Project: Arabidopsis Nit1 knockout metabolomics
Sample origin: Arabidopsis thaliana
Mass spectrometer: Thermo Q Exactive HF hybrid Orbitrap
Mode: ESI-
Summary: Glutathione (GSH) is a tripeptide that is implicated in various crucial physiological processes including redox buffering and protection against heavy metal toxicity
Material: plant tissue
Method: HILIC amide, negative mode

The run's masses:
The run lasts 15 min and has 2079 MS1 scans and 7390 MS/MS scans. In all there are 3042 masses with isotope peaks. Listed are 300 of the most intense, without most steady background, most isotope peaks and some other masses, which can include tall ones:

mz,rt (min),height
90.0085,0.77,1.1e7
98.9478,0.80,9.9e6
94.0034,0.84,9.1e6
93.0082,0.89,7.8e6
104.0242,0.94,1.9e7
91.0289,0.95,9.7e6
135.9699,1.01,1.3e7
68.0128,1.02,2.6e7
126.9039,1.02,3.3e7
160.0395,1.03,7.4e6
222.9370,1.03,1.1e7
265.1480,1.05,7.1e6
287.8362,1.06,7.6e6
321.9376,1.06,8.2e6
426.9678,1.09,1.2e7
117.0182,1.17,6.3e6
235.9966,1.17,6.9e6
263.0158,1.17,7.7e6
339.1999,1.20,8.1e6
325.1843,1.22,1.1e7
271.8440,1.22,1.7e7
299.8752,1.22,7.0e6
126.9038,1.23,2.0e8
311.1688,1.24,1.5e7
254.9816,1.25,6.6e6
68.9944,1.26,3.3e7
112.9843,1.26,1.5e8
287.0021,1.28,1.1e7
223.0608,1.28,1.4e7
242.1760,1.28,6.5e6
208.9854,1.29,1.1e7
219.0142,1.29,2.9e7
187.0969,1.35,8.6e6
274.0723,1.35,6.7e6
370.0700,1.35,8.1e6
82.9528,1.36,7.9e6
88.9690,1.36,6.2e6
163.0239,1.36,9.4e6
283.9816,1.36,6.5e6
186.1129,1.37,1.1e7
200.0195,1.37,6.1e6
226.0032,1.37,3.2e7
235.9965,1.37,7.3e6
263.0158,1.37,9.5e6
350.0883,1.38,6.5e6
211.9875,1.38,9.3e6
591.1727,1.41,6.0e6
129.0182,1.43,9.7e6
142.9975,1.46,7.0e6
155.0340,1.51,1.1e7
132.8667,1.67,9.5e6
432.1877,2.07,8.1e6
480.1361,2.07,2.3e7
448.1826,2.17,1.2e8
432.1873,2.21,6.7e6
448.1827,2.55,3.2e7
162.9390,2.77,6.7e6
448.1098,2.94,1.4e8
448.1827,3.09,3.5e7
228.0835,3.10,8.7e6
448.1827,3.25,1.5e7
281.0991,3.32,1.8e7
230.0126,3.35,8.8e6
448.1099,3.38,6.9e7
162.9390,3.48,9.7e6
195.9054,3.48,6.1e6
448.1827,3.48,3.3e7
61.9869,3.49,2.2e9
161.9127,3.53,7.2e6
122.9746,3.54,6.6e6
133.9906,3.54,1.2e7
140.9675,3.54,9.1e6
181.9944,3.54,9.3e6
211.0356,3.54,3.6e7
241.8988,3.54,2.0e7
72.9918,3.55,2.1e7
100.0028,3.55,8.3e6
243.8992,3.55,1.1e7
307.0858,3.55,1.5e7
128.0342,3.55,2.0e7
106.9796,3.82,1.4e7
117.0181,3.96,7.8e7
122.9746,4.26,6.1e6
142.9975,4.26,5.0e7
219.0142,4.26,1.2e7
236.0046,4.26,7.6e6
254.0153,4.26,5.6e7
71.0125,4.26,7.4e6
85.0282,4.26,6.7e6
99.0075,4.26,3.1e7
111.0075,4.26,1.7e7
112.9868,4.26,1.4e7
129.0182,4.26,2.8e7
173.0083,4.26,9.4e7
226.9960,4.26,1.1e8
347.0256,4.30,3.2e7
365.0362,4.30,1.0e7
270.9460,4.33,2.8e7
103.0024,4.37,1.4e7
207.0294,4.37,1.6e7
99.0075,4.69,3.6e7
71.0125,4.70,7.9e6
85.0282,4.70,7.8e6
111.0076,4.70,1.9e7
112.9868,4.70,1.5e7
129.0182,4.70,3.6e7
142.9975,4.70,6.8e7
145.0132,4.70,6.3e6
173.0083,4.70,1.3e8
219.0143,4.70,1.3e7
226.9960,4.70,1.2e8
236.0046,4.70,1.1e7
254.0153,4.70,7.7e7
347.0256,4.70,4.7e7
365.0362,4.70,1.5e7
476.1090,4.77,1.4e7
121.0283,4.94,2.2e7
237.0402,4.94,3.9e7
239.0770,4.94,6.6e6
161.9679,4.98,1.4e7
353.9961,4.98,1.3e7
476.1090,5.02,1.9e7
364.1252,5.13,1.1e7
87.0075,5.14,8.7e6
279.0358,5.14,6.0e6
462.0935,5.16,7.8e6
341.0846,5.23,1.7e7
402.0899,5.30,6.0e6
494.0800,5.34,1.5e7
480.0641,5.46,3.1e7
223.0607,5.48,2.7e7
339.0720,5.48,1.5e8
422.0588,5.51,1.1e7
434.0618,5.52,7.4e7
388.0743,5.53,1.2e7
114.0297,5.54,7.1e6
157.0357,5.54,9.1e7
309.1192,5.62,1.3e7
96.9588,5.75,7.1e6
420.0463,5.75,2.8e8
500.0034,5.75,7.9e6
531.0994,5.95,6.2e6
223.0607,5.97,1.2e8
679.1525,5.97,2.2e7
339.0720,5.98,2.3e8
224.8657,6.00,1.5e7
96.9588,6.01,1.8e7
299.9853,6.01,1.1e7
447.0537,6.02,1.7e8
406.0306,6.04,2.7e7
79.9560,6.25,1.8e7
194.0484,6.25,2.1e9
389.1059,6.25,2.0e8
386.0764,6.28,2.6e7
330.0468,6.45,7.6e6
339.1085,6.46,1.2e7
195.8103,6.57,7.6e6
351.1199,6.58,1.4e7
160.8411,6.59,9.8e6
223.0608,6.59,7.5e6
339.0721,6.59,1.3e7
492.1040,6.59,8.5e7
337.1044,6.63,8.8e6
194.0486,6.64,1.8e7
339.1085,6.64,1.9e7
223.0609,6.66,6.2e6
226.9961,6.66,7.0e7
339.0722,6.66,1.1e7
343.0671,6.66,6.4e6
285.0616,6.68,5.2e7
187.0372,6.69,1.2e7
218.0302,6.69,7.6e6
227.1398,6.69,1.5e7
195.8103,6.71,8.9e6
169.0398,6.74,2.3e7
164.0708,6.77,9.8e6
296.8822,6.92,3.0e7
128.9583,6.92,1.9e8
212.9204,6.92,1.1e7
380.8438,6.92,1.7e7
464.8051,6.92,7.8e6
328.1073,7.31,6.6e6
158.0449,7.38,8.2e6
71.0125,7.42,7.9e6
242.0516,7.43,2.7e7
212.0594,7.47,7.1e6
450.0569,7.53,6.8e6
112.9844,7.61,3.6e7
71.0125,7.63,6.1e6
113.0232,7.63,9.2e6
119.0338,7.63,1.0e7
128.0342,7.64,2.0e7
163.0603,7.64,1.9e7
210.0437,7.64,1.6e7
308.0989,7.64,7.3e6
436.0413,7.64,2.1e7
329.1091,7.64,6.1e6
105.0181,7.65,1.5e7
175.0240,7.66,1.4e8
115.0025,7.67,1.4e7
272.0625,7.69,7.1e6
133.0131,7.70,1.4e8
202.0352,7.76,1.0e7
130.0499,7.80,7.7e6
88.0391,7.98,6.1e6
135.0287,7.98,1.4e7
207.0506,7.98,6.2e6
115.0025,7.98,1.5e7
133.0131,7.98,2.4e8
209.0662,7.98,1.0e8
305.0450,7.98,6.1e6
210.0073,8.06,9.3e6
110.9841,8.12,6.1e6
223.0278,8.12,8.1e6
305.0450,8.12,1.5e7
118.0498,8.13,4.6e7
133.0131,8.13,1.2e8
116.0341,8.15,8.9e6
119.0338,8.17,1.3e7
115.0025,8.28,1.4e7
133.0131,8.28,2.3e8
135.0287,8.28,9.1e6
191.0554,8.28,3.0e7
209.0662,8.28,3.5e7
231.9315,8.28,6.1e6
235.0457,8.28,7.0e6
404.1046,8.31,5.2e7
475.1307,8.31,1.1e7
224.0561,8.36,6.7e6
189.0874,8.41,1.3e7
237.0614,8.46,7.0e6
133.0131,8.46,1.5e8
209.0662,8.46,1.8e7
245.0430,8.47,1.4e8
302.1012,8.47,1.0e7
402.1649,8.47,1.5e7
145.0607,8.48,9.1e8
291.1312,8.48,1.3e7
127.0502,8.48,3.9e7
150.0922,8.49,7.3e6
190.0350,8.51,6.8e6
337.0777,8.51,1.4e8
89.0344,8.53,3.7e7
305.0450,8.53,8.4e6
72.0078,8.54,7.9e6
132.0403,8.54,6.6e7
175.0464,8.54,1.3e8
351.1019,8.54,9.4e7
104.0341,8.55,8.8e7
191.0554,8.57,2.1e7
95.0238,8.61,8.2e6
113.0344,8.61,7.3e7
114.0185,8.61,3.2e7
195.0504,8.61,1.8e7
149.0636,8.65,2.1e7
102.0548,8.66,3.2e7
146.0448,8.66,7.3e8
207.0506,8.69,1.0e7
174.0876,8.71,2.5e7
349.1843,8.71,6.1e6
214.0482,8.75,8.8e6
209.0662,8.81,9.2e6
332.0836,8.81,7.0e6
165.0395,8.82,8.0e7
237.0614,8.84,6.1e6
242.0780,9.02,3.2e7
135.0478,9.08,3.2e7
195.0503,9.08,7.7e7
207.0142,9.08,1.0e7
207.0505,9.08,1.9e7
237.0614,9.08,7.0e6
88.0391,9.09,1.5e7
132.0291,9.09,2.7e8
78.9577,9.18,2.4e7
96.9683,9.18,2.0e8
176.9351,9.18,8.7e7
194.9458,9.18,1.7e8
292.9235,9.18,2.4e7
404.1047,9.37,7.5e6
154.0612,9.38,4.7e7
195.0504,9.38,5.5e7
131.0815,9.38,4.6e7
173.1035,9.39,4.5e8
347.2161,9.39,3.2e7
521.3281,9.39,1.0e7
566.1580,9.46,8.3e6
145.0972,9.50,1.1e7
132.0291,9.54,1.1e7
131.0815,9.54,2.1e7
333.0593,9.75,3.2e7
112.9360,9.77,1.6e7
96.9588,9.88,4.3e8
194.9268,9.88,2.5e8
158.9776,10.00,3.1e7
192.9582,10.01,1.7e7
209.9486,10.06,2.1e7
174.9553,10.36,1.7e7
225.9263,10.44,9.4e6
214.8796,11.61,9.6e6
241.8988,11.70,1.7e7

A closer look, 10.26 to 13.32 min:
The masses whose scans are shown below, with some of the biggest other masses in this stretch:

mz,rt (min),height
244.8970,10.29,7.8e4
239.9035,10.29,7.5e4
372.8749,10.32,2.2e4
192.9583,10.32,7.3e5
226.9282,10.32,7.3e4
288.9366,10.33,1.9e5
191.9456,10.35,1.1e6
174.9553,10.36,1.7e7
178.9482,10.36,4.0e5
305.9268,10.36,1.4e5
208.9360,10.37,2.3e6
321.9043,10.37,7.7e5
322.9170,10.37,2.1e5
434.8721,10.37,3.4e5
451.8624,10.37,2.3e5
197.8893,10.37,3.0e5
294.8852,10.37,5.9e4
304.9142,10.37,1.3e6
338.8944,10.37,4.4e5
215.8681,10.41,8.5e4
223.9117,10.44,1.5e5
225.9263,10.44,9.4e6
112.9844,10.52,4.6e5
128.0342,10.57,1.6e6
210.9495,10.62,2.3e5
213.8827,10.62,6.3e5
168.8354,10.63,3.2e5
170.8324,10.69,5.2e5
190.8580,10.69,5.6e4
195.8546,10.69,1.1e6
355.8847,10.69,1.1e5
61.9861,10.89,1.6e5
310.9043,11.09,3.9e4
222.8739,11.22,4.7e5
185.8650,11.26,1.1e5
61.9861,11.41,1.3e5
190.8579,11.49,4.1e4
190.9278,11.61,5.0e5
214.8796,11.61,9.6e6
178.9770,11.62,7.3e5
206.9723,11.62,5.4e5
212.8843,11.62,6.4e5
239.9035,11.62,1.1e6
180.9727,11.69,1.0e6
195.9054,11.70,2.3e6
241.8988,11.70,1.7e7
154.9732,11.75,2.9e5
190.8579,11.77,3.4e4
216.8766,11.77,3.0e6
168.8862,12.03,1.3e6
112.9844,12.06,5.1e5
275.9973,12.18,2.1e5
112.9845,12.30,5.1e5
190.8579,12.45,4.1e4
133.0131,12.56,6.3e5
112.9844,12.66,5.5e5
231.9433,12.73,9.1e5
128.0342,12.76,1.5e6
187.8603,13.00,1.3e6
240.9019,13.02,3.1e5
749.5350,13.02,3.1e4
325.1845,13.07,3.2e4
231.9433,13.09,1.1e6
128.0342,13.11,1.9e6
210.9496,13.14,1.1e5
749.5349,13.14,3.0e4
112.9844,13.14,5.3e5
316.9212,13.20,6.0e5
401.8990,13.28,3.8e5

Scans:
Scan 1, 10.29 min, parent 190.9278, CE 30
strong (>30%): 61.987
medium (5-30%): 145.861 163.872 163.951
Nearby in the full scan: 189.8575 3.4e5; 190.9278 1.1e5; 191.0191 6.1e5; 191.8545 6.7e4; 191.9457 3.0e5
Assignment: Reads as inorganic or metal-containing ion. Estimated probability 0.80. The spectrum may be mixed.

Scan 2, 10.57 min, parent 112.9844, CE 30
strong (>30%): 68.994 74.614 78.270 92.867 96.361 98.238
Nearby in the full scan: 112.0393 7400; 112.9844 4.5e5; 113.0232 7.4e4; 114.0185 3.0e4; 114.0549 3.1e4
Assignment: Tentative composition C2F3O2-. This scan alone may not settle the call. Much of the strong signal is not assigned to this ion.

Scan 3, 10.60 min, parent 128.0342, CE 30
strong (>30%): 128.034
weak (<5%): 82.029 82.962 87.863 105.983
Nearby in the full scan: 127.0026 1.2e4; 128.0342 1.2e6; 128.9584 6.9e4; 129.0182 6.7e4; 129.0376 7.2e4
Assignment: Tentative composition C5H6NO3-.

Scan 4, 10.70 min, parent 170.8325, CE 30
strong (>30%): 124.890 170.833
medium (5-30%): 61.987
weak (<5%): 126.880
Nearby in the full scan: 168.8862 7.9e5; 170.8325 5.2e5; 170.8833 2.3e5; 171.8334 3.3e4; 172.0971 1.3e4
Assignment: Reads as inorganic or metal-containing ion. This scan alone may not settle the call. Estimated probability 0.78.

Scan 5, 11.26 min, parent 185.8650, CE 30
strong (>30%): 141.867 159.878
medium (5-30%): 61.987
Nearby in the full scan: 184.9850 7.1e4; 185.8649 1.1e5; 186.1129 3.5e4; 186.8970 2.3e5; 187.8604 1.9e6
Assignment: Reads as inorganic or metal-containing ion. Estimated probability 0.80.

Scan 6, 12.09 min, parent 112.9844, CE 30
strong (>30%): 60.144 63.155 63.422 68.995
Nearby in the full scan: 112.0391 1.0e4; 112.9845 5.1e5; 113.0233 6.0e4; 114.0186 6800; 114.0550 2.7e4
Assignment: Tentative composition C2F3O2-. This scan alone may not settle the call. Much of the strong signal is not assigned to this ion.

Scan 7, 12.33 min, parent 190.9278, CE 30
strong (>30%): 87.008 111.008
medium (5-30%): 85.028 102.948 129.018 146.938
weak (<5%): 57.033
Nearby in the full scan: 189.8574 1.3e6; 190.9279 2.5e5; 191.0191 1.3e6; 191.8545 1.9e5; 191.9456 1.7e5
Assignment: Reads as inorganic or metal-containing ion. This scan alone may not settle the call. Estimated probability 0.78. The spectrum may be mixed.

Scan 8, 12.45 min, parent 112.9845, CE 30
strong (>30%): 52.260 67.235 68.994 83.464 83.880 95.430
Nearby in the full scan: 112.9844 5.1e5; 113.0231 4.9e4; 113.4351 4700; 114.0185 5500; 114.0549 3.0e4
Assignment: The ion is C2F3O2-. This scan alone may not settle the call. Much of the strong signal is not assigned to this ion.

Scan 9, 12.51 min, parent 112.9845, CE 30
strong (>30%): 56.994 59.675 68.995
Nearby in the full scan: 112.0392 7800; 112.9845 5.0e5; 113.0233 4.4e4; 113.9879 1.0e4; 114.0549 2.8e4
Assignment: Likely Trifluoroacetic acid, O=C(O)C(F)(F)F (C2HF3O2, [M-H]-). Estimated probability 0.77. Class: Carboxylic acids and derivatives. This scan alone may not settle the call.
Candidates for C2HF3O2 [M-H]-, with the chance of each:
- Trifluoroacetic acid, O=C(O)C(F)(F)F, p=77%
- something else, p=23%
Peak assignments:
- 56.994 F3- (loss of C2O2)
- 68.995 CF3- (loss of CO2)

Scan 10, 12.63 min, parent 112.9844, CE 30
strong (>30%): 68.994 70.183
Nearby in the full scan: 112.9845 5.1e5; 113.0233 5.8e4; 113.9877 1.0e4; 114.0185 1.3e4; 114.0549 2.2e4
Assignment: Likely Trifluoroacetic acid, O=C(O)C(F)(F)F (C2HF3O2, [M-H]-). Estimated probability 0.77. Class: Carboxylic acids and derivatives. This scan alone may not settle the call.
Candidates for C2HF3O2 [M-H]-, with the chance of each:
- Trifluoroacetic acid, O=C(O)C(F)(F)F, p=77%
- something else, p=23%
Peak assignments:
- 68.994 CF3- (loss of CO2)

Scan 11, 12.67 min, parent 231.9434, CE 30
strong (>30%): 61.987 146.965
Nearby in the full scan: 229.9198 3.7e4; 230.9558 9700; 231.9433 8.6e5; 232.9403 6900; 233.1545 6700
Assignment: Reads as inorganic or metal-containing ion. Estimated probability 0.80.

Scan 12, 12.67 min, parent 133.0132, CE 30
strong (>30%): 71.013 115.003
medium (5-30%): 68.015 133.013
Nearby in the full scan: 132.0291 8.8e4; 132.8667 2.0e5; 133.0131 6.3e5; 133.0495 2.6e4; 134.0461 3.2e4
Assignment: Tentative composition C4H5O5-. Estimated probability 0.88.
Peak assignments:
- 71.013 C3H3O2- (loss of CH2O3)
- 115.003 C4H3O4- (loss of H2O)
- 133.013 precursor

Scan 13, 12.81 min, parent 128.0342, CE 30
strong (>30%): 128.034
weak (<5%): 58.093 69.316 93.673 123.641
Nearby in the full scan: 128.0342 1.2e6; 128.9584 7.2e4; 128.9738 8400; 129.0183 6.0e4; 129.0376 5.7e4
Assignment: Tentative composition C5H6NO3-. This scan alone may not settle the call.

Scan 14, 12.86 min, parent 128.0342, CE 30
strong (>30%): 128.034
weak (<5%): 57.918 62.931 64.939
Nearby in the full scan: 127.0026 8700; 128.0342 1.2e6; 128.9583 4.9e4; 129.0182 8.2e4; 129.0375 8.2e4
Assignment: Tentative composition C5H6NO3-. This scan alone may not settle the call.

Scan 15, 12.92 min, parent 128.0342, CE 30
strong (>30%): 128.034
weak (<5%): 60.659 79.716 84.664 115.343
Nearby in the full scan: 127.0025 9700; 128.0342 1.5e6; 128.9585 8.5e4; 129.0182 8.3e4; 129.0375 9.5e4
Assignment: Tentative composition C5H6NO3-. This scan alone may not settle the call.

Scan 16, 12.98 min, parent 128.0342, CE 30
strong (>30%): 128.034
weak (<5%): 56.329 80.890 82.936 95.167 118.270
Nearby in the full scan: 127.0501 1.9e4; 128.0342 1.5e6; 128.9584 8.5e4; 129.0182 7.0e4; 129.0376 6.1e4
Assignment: The ion is C5H6NO3-. This scan alone may not settle the call.

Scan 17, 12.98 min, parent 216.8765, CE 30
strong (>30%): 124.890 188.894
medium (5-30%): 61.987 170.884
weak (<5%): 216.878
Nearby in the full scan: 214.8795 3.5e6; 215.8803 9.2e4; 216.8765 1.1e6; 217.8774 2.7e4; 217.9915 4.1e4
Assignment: Reads as inorganic or metal-containing ion. Estimated probability 0.80.

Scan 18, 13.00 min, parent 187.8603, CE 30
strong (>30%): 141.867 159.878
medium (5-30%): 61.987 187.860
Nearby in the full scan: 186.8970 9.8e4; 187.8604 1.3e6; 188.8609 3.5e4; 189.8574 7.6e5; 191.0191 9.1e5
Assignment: Reads as inorganic or metal-containing ion. Estimated probability 0.80.

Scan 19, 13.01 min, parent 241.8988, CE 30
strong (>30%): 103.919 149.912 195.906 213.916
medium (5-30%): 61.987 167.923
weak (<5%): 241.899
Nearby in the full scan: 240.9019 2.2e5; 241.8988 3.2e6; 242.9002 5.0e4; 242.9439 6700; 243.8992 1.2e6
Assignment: Reads as inorganic or metal-containing ion. Estimated probability 0.80.

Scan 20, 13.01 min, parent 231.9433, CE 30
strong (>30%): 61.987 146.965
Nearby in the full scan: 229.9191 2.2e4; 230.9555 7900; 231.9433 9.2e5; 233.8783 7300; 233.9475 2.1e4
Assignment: Reads as salt cluster ion (N3O9Na2-). Estimated probability 0.97.

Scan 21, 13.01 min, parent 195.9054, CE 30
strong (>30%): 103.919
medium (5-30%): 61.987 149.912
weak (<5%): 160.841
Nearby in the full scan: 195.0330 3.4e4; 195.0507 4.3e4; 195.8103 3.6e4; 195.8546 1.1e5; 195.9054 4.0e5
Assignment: Reads as inorganic or metal-containing ion. Estimated probability 0.80.

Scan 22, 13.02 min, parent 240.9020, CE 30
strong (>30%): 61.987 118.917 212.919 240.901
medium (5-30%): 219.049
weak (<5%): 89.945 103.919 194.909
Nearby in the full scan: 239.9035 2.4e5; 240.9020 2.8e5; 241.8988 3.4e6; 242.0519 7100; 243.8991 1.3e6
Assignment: Reads as inorganic or metal-containing ion. Estimated probability 0.80.

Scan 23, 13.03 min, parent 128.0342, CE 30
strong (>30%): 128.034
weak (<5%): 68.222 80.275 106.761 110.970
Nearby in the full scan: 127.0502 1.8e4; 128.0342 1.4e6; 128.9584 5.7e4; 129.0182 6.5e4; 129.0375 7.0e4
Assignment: The ion is C5H6NO3-. This scan alone may not settle the call.

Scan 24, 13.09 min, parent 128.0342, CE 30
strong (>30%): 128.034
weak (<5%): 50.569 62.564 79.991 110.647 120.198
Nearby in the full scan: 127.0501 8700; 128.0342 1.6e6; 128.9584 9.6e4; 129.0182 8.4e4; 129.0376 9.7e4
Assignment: The ion is C5H6NO3-. This scan alone may not settle the call.

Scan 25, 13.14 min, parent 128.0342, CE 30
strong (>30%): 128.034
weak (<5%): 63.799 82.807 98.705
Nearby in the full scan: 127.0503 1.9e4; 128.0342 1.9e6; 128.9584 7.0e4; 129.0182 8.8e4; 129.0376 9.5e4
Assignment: The ion is C5H6NO3-. This scan alone may not settle the call.

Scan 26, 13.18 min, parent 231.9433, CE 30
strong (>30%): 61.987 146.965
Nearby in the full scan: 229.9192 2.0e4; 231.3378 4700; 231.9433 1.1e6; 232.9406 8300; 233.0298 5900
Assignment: Reads as salt cluster ion (N3O9Na2-). Estimated probability 0.97.

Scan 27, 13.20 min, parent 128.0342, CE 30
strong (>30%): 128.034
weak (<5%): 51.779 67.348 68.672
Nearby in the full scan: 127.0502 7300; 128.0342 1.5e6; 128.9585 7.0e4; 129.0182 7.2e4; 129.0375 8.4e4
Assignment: The ion is C5H6NO3-. This scan alone may not settle the call.

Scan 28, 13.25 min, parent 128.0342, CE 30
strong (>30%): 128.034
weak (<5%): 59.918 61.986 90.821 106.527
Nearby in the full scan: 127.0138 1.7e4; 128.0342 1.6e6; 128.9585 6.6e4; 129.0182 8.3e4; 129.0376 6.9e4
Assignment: Tentative composition C5H6NO3-. This scan alone may not settle the call.

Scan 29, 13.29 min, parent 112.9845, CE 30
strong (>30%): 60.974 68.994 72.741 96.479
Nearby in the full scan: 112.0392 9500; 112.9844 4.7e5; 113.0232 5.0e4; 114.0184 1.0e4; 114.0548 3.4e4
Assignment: The ion is C2F3O2-. This scan alone may not settle the call. Much of the strong signal is not assigned to this ion.

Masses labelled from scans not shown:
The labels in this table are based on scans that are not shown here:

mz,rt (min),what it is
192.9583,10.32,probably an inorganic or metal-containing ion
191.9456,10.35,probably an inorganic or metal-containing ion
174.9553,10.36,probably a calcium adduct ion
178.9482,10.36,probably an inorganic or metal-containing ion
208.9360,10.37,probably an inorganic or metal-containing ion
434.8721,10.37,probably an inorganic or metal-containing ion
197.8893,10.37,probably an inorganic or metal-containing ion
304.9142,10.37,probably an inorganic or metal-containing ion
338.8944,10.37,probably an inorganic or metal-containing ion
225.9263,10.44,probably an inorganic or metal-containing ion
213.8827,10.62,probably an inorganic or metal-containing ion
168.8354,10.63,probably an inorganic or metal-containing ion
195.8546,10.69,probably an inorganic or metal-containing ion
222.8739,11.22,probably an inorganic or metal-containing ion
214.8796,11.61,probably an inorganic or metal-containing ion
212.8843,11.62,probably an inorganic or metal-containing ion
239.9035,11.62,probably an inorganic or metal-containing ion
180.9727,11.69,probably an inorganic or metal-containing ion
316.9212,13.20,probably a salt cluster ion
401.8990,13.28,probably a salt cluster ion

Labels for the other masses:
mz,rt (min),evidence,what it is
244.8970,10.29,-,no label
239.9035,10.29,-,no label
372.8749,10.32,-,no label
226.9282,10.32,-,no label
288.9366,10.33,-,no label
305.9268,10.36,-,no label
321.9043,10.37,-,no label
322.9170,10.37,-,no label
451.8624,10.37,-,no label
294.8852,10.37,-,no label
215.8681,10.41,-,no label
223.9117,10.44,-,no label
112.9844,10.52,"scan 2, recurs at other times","tentatively C2F3O2- (the spectrum may be mixed) (perhaps background, or a peak's tail)"
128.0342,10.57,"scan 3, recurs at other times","tentatively C5H6NO3- (perhaps background, or a peak's tail)"
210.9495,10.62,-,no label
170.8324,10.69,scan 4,probably an inorganic or metal-containing ion
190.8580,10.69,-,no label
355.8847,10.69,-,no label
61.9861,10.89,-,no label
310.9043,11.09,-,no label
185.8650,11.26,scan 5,probably an inorganic or metal-containing ion
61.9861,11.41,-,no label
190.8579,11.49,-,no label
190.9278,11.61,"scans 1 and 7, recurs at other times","probably an inorganic or metal-containing ion (perhaps background, or a peak's tail)"
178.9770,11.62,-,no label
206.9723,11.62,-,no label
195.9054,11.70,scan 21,probably an inorganic or metal-containing ion
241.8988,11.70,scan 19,probably an inorganic or metal-containing ion
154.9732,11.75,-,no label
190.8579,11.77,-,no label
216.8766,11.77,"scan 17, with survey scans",probably an isotope peak of 214.8796
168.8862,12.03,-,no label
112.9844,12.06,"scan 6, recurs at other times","tentatively C2F3O2- (the spectrum may be mixed) (perhaps background, or a peak's tail)"
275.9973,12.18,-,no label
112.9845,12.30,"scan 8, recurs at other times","probably C2F3O2- (the spectrum may be mixed) (perhaps background, or a peak's tail)"
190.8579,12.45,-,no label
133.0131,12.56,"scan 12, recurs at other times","tentatively C4H5O5- (perhaps background, or a peak's tail)"
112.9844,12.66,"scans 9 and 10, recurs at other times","likely Trifluoroacetic acid, C2HF3O2 [M-H]-, usually a lab contaminant (perhaps background, or a peak's tail)"
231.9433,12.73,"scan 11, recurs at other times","probably an inorganic or metal-containing ion (perhaps background, or a peak's tail)"
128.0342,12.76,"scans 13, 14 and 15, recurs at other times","tentatively C5H6NO3- (perhaps background, or a peak's tail)"
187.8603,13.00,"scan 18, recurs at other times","probably an inorganic or metal-containing ion (perhaps background, or a peak's tail)"
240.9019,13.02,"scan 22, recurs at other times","probably an inorganic or metal-containing ion (perhaps background, or a peak's tail)"
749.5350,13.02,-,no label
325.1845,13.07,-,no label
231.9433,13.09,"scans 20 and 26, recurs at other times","probably a salt cluster ion (perhaps background, or a peak's tail)"
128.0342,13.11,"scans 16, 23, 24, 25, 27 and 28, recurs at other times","probably C5H6NO3- (perhaps background, or a peak's tail)"
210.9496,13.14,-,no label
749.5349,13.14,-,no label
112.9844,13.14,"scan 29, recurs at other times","probably C2F3O2- (the spectrum may be mixed) (perhaps background, or a peak's tail)"